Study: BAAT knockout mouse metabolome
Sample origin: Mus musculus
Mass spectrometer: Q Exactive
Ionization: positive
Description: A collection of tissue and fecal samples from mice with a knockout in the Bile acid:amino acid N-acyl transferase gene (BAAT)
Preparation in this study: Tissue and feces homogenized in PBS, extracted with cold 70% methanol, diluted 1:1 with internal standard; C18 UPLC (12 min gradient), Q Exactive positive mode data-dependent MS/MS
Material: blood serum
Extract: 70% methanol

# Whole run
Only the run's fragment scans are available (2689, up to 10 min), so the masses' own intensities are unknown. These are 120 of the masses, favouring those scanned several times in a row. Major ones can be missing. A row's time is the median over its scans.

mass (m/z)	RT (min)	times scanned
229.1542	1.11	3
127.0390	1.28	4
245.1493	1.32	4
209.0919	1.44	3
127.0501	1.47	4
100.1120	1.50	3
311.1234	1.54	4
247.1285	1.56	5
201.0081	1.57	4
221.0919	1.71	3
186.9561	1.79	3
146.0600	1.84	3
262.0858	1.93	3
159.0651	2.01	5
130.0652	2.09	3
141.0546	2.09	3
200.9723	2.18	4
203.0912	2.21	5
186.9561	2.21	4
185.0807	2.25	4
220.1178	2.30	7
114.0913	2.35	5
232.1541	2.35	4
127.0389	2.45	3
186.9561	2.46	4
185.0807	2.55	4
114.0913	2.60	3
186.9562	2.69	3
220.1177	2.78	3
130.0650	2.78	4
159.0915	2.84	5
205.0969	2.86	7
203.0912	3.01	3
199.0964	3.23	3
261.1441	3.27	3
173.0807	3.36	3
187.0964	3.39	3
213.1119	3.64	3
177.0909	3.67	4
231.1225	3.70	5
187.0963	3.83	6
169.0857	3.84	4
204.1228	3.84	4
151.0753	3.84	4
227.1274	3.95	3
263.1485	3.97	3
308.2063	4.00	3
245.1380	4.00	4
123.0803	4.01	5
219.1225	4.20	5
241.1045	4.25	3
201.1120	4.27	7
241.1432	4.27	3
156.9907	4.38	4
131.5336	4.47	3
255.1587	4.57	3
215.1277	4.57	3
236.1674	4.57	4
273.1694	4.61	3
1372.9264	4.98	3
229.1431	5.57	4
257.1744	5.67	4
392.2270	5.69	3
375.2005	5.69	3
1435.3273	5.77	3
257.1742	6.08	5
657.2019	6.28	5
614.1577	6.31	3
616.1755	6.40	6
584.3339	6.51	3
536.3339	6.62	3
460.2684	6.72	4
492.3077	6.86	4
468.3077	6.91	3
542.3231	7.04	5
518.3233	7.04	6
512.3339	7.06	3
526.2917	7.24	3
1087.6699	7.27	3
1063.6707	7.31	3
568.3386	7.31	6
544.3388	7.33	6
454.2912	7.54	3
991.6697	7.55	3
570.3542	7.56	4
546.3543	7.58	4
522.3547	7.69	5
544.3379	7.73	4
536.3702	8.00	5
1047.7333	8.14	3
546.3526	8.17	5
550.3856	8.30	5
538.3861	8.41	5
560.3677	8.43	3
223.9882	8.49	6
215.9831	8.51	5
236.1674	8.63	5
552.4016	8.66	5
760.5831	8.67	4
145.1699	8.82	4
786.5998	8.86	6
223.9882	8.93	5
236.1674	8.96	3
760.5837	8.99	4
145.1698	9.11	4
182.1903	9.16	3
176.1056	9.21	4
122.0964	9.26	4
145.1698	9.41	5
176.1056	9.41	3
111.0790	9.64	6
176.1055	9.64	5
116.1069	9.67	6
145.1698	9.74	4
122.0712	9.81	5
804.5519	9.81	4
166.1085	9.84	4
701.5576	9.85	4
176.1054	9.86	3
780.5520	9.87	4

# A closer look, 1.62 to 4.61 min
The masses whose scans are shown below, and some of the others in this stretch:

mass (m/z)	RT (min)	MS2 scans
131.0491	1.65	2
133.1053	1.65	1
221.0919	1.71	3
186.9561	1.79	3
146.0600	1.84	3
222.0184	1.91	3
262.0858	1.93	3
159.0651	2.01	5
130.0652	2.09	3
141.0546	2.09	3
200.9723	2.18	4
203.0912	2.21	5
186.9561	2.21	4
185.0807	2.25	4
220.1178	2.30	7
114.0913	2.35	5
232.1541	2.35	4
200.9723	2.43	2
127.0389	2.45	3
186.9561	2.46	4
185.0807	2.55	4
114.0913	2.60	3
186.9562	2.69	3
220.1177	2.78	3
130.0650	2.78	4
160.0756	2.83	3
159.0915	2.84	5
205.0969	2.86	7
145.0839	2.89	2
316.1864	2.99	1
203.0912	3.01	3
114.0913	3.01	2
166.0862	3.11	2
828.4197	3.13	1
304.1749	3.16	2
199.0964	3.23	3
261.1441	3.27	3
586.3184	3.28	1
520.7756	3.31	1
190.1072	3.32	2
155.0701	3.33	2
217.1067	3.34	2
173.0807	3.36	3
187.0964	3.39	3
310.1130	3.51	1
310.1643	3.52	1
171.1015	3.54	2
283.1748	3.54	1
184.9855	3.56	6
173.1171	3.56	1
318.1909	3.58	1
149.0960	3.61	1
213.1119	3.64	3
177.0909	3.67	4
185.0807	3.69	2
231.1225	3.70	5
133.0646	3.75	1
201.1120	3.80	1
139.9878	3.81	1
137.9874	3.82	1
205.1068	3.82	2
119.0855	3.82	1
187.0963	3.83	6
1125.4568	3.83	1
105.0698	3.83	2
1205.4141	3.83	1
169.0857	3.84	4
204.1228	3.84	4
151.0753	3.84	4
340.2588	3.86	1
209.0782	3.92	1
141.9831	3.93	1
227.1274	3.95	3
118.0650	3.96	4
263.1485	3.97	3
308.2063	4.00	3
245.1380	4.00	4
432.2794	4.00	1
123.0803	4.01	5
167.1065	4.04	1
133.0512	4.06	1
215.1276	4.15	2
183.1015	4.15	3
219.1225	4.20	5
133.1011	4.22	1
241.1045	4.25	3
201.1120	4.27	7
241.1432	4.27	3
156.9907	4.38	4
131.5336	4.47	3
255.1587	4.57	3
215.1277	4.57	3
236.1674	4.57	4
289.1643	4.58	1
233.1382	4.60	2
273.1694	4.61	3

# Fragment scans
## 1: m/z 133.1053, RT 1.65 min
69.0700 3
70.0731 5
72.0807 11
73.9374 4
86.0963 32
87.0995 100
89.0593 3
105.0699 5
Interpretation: Composition C6H14NO2+; not identified further. The selected precursor is its M+1 isotope peak.

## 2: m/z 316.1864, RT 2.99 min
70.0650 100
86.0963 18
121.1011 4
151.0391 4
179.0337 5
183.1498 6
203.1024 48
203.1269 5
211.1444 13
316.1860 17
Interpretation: [M+H]+ of C14H25N3O5; a weak lead is Leu-Pro-Ser, CC(C)CC(N)C(=O)N1CCCC1C(=O)NC(CO)C(=O)O or something close to it.
Peak formulas, by exact mass: 70.0650 = C4H8N+; 86.0963 = C5H12N+; 121.1011 = C9H13+; 151.0391 = C8H7O3+; 183.1498 = C10H19N2O+; 203.1024 = C8H15N2O4+; 203.1269 = C10H19O4+; 211.1444 = C11H19N2O2+; 316.1860 = precursor

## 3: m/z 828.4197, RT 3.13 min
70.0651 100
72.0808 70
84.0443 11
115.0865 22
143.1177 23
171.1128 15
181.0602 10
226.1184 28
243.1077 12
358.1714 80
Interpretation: By mass alone: 171.1128 C8H15N2O2+, 143.1177 C7H15N2O+, 115.0865 C5H11N2O+, 84.0443 C4H6NO+, 72.0808 C4H10N+, 70.0651 C4H8N+. Often a marker: 70.0651 (proline immonium); isomers are possible.

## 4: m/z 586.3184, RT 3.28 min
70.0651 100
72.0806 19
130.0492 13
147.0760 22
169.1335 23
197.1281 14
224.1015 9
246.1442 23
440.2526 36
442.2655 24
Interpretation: By mass alone: 169.1335 C9H17N2O+, 147.0760 C5H11N2O3+, 130.0492 C5H8NO3+, 72.0806 C4H10N+, 70.0651 C4H8N+. Often a marker: 70.0651 (proline immonium); isomers are possible.

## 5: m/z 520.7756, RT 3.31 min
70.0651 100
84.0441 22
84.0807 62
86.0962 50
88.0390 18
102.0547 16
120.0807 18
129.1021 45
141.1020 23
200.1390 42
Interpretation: By mass alone: 141.1020 C7H13N2O+, 129.1021 C6H13N2O+, 120.0807 C8H10N+, 102.0547 C4H8NO2+, 88.0390 C3H6NO2+, 86.0962 C5H12N+, 84.0807 C5H10N+, 84.0441 C4H6NO+, 70.0651 C4H8N+. Often a marker: 120.0807 (phenylalanine immonium), 86.0962 (leucine or isoleucine immonium), 84.0807 (lysine or pipecolate immonium); isomers are possible.

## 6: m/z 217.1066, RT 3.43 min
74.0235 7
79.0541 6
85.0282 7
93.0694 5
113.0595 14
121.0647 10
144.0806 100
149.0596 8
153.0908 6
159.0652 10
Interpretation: Best ion formula, uncertain: C10H17O5+. A better scan would help confirm this. Much of the strong signal is not assigned to this ion.

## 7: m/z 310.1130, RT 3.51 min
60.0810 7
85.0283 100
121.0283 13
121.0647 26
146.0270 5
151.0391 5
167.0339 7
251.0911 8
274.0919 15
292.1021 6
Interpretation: Tentatively N-acetylneuraminate, CC(=O)NC1C(O)CC(O)(C(=O)O)OC1C(O)C(O)CO (C11H19NO9, [M+H]+).
Peak formulas, by exact mass: 60.0810 = C3H10N+; 85.0283 = C4H5O2+; 121.0283 = C7H5O2+; 121.0647 = C8H9O+; 151.0391 = C8H7O3+; 167.0339 = C8H7O4+; 274.0919 = C11H16NO7+; 292.1021 = C11H18NO8+
Candidates for C11H19NO9 [M+H]+, with the chance of each: N-acetylneuraminate, CC(=O)NC1C(O)CC(O)(C(=O)O)OC1C(O)C(O)CO (59%); Aceneuramic acid, CC(=O)NC(C(O)CC(=O)C(=O)O)C(O)C(O)C(O)CO (18%); CC(=O)NC1CC(O)(C(=O)O)OC(C(O)C(O)CO)C1O (4%); CC(=O)NC1C(O)CC(O)(C(=O)O)OC(C(O)CO)C1O (4%); something else (15%)

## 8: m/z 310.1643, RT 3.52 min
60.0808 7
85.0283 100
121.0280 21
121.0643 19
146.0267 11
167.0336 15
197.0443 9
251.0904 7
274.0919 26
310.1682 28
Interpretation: Composition C16H24NO5+; not identified further. A better scan would help confirm this.
Peak formulas, by exact mass: 60.0808 = C3H10N+; 85.0283 = C4H5O2+; 121.0280 = C7H5O2+; 121.0643 = C8H9O+; 167.0336 = C8H7O4+; 197.0443 = C9H9O5+; 251.0904 = C13H15O5+

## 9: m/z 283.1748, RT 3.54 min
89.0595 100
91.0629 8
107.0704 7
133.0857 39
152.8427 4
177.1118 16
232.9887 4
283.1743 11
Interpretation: Likely Hexaethylene glycol, OCCOCCOCCOCCOCCOCCO (C12H26O7, [M+H]+).
Peak formulas, by exact mass: 89.0595 = C4H9O2+ from *CCOCCO; 107.0704 = C4H11O3+ from *OCCOCCO; 133.0857 = C6H13O3+ from *CCOCCOCCO; 177.1118 = C8H17O4+ from *CCOCCOCCOCCO; 283.1743 = precursor
Candidates for C12H26O7 [M+H]+, with the chance of each: Hexaethylene glycol, OCCOCCOCCOCCOCCOCCO (82%); something else (18%)

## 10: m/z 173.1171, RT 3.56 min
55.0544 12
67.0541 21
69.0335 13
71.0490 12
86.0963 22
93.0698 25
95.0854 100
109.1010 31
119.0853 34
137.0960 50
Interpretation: Precursor loses 2 H2O to 137.0960, 3 H2O to 119.0853, CH2O2 + H2O to 109.1010. By mass alone: 109.1010 C8H13+, 95.0854 C7H11+, 71.0490 C4H7O+, 69.0335 C4H5O+, 67.0541 C5H7+, 55.0544 C4H7+.

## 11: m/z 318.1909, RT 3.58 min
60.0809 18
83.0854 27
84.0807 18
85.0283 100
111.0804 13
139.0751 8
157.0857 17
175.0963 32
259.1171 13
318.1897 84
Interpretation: Tentatively the lipid CAR 8:1;O2 (C15H27NO6, [M+H]+).
Peak formulas, by exact mass: 60.0809 = C3H10N+; 83.0854 = C6H11+; 84.0807 = C5H10N+; 85.0283 = C4H5O2+; 111.0804 = C7H11O+; 139.0751 = C8H11O2+; 157.0857 = C8H13O3+; 175.0963 = C8H15O4+; 259.1171 = C12H19O6+; 318.1897 = precursor

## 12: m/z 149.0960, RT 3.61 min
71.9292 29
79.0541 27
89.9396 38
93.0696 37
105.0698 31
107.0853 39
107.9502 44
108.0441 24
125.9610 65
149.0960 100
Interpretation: Composition C10H13O+; not identified further.

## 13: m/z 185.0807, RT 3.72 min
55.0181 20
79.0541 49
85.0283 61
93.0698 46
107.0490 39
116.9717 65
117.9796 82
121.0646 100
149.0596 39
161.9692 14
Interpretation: Composition C9H13O4+; not identified further. A better scan would help confirm this.
Peak formulas, by exact mass: 55.0181 = C3H3O+; 79.0541 = C6H7+; 85.0283 = C4H5O2+; 93.0698 = C7H9+; 107.0490 = C7H7O+; 121.0646 = C8H9O+; 149.0596 = C9H9O2+

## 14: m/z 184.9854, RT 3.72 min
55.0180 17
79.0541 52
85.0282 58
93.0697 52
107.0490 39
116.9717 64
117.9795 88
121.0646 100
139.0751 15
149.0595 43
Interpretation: Reads as inorganic or metal-containing ion. A better scan would help confirm this.

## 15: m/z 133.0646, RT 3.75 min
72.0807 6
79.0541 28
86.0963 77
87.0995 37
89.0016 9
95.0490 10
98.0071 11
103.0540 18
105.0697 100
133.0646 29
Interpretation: Precursor loses CO to 105.0697, CH2O to 103.0540. By mass alone: 105.0697 C8H9+, 103.0540 C8H7+, 86.0963 C5H12N+, 79.0541 C6H7+, 72.0807 C4H10N+. Often a marker: 86.0963 (leucine or isoleucine immonium); isomers are possible.

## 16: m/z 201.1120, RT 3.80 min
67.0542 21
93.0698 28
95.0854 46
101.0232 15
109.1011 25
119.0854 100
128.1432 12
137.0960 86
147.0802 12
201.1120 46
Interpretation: Ion C10H17O4+, likely [M+H]+ of C10H16O4; structure open.
Peak formulas, by exact mass: 67.0542 = C5H7+; 93.0698 = C7H9+; 95.0854 = C7H11+; 101.0232 = C4H5O3+; 109.1011 = C8H13+; 119.0854 = C9H11+; 137.0960 = C9H13O+; 147.0802 = C10H11O+; 201.1120 = precursor

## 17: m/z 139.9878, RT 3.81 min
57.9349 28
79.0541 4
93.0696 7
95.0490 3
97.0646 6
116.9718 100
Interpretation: Reads as inorganic or metal-containing ion.

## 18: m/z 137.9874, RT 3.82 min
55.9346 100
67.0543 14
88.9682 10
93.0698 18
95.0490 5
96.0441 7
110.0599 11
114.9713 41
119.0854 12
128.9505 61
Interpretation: Reads as inorganic or metal-containing ion.

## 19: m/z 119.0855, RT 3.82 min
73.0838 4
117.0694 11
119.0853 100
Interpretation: Composition C9H11+; not identified further. May be an in-source fragment.

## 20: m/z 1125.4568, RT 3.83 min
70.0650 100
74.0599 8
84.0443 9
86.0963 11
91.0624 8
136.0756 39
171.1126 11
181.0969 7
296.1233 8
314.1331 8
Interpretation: By mass alone: 171.1126 C8H15N2O2+, 136.0756 C8H10NO+, 86.0963 C5H12N+, 84.0443 C4H6NO+, 74.0599 C3H8NO+, 70.0650 C4H8N+. Often a marker: 136.0756 (tyrosine immonium), 70.0650 (proline immonium); isomers are possible.

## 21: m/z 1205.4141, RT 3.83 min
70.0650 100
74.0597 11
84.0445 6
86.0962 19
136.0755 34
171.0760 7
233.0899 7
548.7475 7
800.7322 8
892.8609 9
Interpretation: By mass alone: 171.0760 C7H11N2O3+, 136.0755 C8H10NO+, 86.0962 C5H12N+, 84.0445 C4H6NO+, 74.0597 C3H8NO+, 70.0650 C4H8N+. Often a marker: 136.0755 (tyrosine immonium), 86.0962 (leucine or isoleucine immonium), 70.0650 (proline immonium); isomers are possible.

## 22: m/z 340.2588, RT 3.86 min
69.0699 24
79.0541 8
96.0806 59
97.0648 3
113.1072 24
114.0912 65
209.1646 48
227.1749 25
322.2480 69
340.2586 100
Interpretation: Likely O=C1CCCCCNC(=O)CCCCCNC(=O)CCCCCN1 (C18H33N3O3, [M+H]+). Likely class: Lactams.
Peak formulas, by exact mass: 69.0699 = C5H9+; 79.0541 = C6H7+; 96.0806 = C6H10N+; 97.0648 = C6H9O+; 113.1072 = C6H13N2+; 114.0912 = C6H12NO+; 209.1646 = C12H21N2O+; 227.1749 = C12H23N2O2+; 322.2480 = C18H32N3O2+; 340.2586 = precursor
Candidates for C18H33N3O3 [M+H]+, with the chance of each: O=C1CCCCCNC(=O)CCCCCNC(=O)CCCCCN1 (75%); something else (25%)

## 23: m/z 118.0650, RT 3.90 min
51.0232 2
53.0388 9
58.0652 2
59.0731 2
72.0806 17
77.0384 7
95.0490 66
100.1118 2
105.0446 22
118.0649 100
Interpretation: Composition C8H8N+; not identified further.

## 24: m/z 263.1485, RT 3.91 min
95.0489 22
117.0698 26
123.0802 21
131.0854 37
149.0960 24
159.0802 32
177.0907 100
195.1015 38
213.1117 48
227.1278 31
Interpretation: Ion C12H23O6+, likely [M+H]+ of C12H22O6; structure open.
Peak formulas, by exact mass: 95.0489 = C6H7O+; 117.0698 = C9H9+; 123.0802 = C8H11O+; 131.0854 = C10H11+; 149.0960 = C10H13O+; 159.0802 = C11H11O+; 177.0907 = C11H13O2+; 195.1015 = C11H15O3+; 213.1117 = C11H17O4+; 227.1278 = C12H19O4+

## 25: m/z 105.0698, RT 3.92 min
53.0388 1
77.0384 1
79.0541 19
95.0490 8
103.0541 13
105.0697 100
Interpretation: Composition C8H9+; not identified further.

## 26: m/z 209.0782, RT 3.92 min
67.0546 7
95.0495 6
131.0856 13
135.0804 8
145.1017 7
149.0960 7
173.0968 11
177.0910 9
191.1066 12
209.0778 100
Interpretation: Composition C9H14NaO4+; not identified further. Another ion of the same compound would help confirm this.

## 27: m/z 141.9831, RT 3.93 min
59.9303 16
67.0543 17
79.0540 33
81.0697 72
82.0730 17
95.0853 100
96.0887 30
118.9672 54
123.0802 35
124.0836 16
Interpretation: No annotation.

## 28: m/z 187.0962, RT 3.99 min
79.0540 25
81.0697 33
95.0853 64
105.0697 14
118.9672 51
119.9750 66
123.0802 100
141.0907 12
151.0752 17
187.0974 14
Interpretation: Ion C9H15O4+, likely [M+H]+ of C9H14O4; structure open.
Peak formulas, by exact mass: 79.0540 = C6H7+; 81.0697 = C6H9+; 95.0853 = C7H11+; 105.0697 = C8H9+; 123.0802 = C8H11O+; 141.0907 = C8H13O2+; 151.0752 = C9H11O2+; 187.0974 = precursor

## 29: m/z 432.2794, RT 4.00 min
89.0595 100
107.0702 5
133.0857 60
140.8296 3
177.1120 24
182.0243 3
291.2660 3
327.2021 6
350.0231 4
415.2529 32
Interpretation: Likely Nonaethylene glycol, OCCOCCOCCOCCOCCOCCOCCOCCOCCO (C18H38O10, [M+NH4]+).
Peak formulas, by exact mass: 89.0595 = C4H9O2+ from *CCOCCO; 107.0702 = C4H11O3+ from *OCCOCCO; 133.0857 = C6H13O3+ from *CCOCCOCCO; 177.1120 = C8H17O4+ from *CCOCCOCCOCCO; 327.2021 = C14H31O8+ from *OCCOCCOCCOCCOCCOCCOCCO; 415.2529 = C18H39O10+
Candidates for C18H38O10 [M+NH4]+, with the chance of each: Nonaethylene glycol, OCCOCCOCCOCCOCCOCCOCCOCCOCCO (87%); something else (13%)

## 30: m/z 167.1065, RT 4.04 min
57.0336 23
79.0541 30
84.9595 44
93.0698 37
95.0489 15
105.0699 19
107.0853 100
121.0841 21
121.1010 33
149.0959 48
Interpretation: Precursor loses H2O to 149.0959, CH2O2 to 121.1010, C2H4O2 to 107.0853. By mass alone: 149.0959 C10H13O+, 121.1010 C9H13+, 107.0853 C8H11+, 105.0699 C8H9+, 95.0489 C6H7O+, 93.0698 C7H9+, 79.0541 C6H7+, 57.0336 C3H5O+.

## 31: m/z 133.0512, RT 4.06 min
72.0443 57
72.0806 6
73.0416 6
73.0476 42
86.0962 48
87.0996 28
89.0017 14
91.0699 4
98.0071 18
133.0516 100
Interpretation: By mass alone: 72.0806 C4H10N+, 72.0443 C3H6NO+.

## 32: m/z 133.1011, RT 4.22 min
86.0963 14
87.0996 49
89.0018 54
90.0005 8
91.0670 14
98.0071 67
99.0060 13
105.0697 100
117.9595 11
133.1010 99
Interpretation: Precursor loses C2H4 to 105.0697. By mass alone: 105.0697 C8H9+.

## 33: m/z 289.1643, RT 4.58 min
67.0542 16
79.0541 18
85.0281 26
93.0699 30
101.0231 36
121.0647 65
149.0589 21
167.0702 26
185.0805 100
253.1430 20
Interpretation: Ion C14H25O6+, likely [M+H]+ of C14H24O6; structure open.
Peak formulas, by exact mass: 67.0542 = C5H7+; 79.0541 = C6H7+; 85.0281 = C4H5O2+; 93.0699 = C7H9+; 101.0231 = C4H5O3+; 121.0647 = C8H9O+; 149.0589 = C9H9O2+; 185.0805 = C9H13O4+; 253.1430 = C14H21O4+

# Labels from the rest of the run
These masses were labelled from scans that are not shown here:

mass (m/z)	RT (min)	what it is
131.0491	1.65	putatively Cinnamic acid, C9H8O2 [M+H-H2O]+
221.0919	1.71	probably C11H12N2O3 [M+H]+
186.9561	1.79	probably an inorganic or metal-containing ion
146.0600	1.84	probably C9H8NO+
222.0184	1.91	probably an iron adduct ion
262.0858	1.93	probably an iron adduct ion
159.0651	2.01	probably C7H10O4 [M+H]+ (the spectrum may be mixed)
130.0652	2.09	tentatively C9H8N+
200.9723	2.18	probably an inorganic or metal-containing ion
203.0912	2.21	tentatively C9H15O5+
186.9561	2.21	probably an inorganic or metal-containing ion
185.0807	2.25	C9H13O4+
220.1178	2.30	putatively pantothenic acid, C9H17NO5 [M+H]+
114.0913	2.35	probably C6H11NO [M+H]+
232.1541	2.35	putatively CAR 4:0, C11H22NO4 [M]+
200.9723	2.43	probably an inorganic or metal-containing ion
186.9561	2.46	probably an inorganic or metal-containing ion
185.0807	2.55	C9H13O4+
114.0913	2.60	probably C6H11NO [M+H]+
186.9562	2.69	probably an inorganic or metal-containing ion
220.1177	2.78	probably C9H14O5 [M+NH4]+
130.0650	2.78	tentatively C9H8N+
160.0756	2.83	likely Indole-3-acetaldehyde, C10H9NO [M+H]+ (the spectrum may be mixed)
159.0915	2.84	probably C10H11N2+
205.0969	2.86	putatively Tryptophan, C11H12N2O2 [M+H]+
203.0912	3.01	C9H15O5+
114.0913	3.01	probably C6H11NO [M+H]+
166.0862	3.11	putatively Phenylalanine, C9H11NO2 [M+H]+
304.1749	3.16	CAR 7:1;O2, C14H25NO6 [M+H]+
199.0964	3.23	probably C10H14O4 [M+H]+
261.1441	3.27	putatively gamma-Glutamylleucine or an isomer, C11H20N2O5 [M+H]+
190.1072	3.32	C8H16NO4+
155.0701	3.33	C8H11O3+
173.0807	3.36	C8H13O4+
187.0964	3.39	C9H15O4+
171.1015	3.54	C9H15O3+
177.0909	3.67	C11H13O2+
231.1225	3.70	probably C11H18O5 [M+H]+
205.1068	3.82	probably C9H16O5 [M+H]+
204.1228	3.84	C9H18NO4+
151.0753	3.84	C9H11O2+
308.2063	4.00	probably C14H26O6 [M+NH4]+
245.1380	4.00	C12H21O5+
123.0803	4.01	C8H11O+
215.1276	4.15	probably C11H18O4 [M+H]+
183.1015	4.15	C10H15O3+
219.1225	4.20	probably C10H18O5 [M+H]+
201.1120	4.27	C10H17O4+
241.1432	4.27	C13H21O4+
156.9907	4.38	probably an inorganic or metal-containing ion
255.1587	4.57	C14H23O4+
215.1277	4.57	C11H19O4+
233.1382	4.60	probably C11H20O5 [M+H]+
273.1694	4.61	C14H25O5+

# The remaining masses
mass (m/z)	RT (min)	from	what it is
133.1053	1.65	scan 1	perhaps an isotope peak of C6H14NO2+
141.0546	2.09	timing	probably [M+H-H2O]+ of the molecule that gives 159.0651 (C7H10O4)
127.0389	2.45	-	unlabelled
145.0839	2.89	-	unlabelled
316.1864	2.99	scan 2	tentatively Leu-Pro-Ser or an isomer, C14H25N3O5 [M+H]+
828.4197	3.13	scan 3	unlabelled
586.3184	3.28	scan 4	unlabelled
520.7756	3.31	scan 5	unlabelled
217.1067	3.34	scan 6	tentatively C10H17O5+ (the spectrum may be mixed)
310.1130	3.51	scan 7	tentatively N-acetylneuraminate, C11H19NO9 [M+H]+
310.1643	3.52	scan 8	probably C16H24NO5+
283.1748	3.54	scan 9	likely Hexaethylene glycol, C12H26O7 [M+H]+, usually a lab contaminant
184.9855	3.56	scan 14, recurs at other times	probably an inorganic or metal-containing ion (perhaps background, or a peak's tail)
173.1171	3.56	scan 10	unlabelled
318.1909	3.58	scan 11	tentatively CAR 8:1;O2, C15H27NO6 [M+H]+
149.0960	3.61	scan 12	probably C10H13O+
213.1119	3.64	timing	probably [M+H-H2O]+ of the molecule that gives 231.1225 (C11H18O5)
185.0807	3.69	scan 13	probably C9H13O4+
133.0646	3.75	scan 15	unlabelled
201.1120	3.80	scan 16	probably C10H16O4 [M+H]+
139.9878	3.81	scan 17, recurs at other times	probably an inorganic or metal-containing ion (perhaps background, or a peak's tail)
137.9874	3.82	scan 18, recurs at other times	probably an inorganic or metal-containing ion (perhaps background, or a peak's tail)
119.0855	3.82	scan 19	probably C9H11+
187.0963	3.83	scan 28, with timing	probably [M+H-H2O]+ of the molecule that gives 205.1068 (C9H16O5)
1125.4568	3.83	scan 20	unlabelled
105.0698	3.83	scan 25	probably C8H9+
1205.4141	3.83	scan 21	unlabelled
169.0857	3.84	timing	probably [M+H-2H2O]+ of the molecule that gives 205.1068 (C9H16O5)
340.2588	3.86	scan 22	likely O=C1CCCCCNC(=O)CCCCCNC(=O)CCCCCN1, C18H33N3O3 [M+H]+, usually a lab contaminant
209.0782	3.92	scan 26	probably C9H14NaO4+
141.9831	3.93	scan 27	unlabelled
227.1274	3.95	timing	probably [M+H-2H2O]+ of the molecule that gives 263.1485 (C12H22O6)
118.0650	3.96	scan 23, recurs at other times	probably C8H8N+ (perhaps background, or a peak's tail)
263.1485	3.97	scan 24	probably C12H22O6 [M+H]+
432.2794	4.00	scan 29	likely Nonaethylene glycol, C18H38O10 [M+NH4]+, usually a lab contaminant
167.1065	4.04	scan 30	unlabelled
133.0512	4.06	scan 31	unlabelled
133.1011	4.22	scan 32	unlabelled
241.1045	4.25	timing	probably [M+Na]+ of the molecule that gives 219.1225 (C10H18O5)
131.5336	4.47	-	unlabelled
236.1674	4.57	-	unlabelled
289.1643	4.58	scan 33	probably C14H24O6 [M+H]+

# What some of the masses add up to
- At 2.01 min, 2 masses probably come from one molecule, C7H10O4: 159.0651 [M+H]+ and 141.0546 [M+H-H2O]+.
- At 3.70 min, 2 masses probably come from one molecule, C11H18O5: 231.1225 [M+H]+ and 213.1119 [M+H-H2O]+.
- At 3.82 min, 3 masses probably come from one molecule, C9H16O5: 205.1068 [M+H]+, 187.0963 [M+H-H2O]+ and 169.0857 [M+H-2H2O]+.
- At 3.97 min, 2 masses probably come from one molecule, C12H22O6: 263.1485 [M+H]+ and 227.1274 [M+H-2H2O]+.
- At 4.20 min, 2 masses probably come from one molecule, C10H18O5: 219.1225 [M+H]+ and 241.1045 [M+Na]+.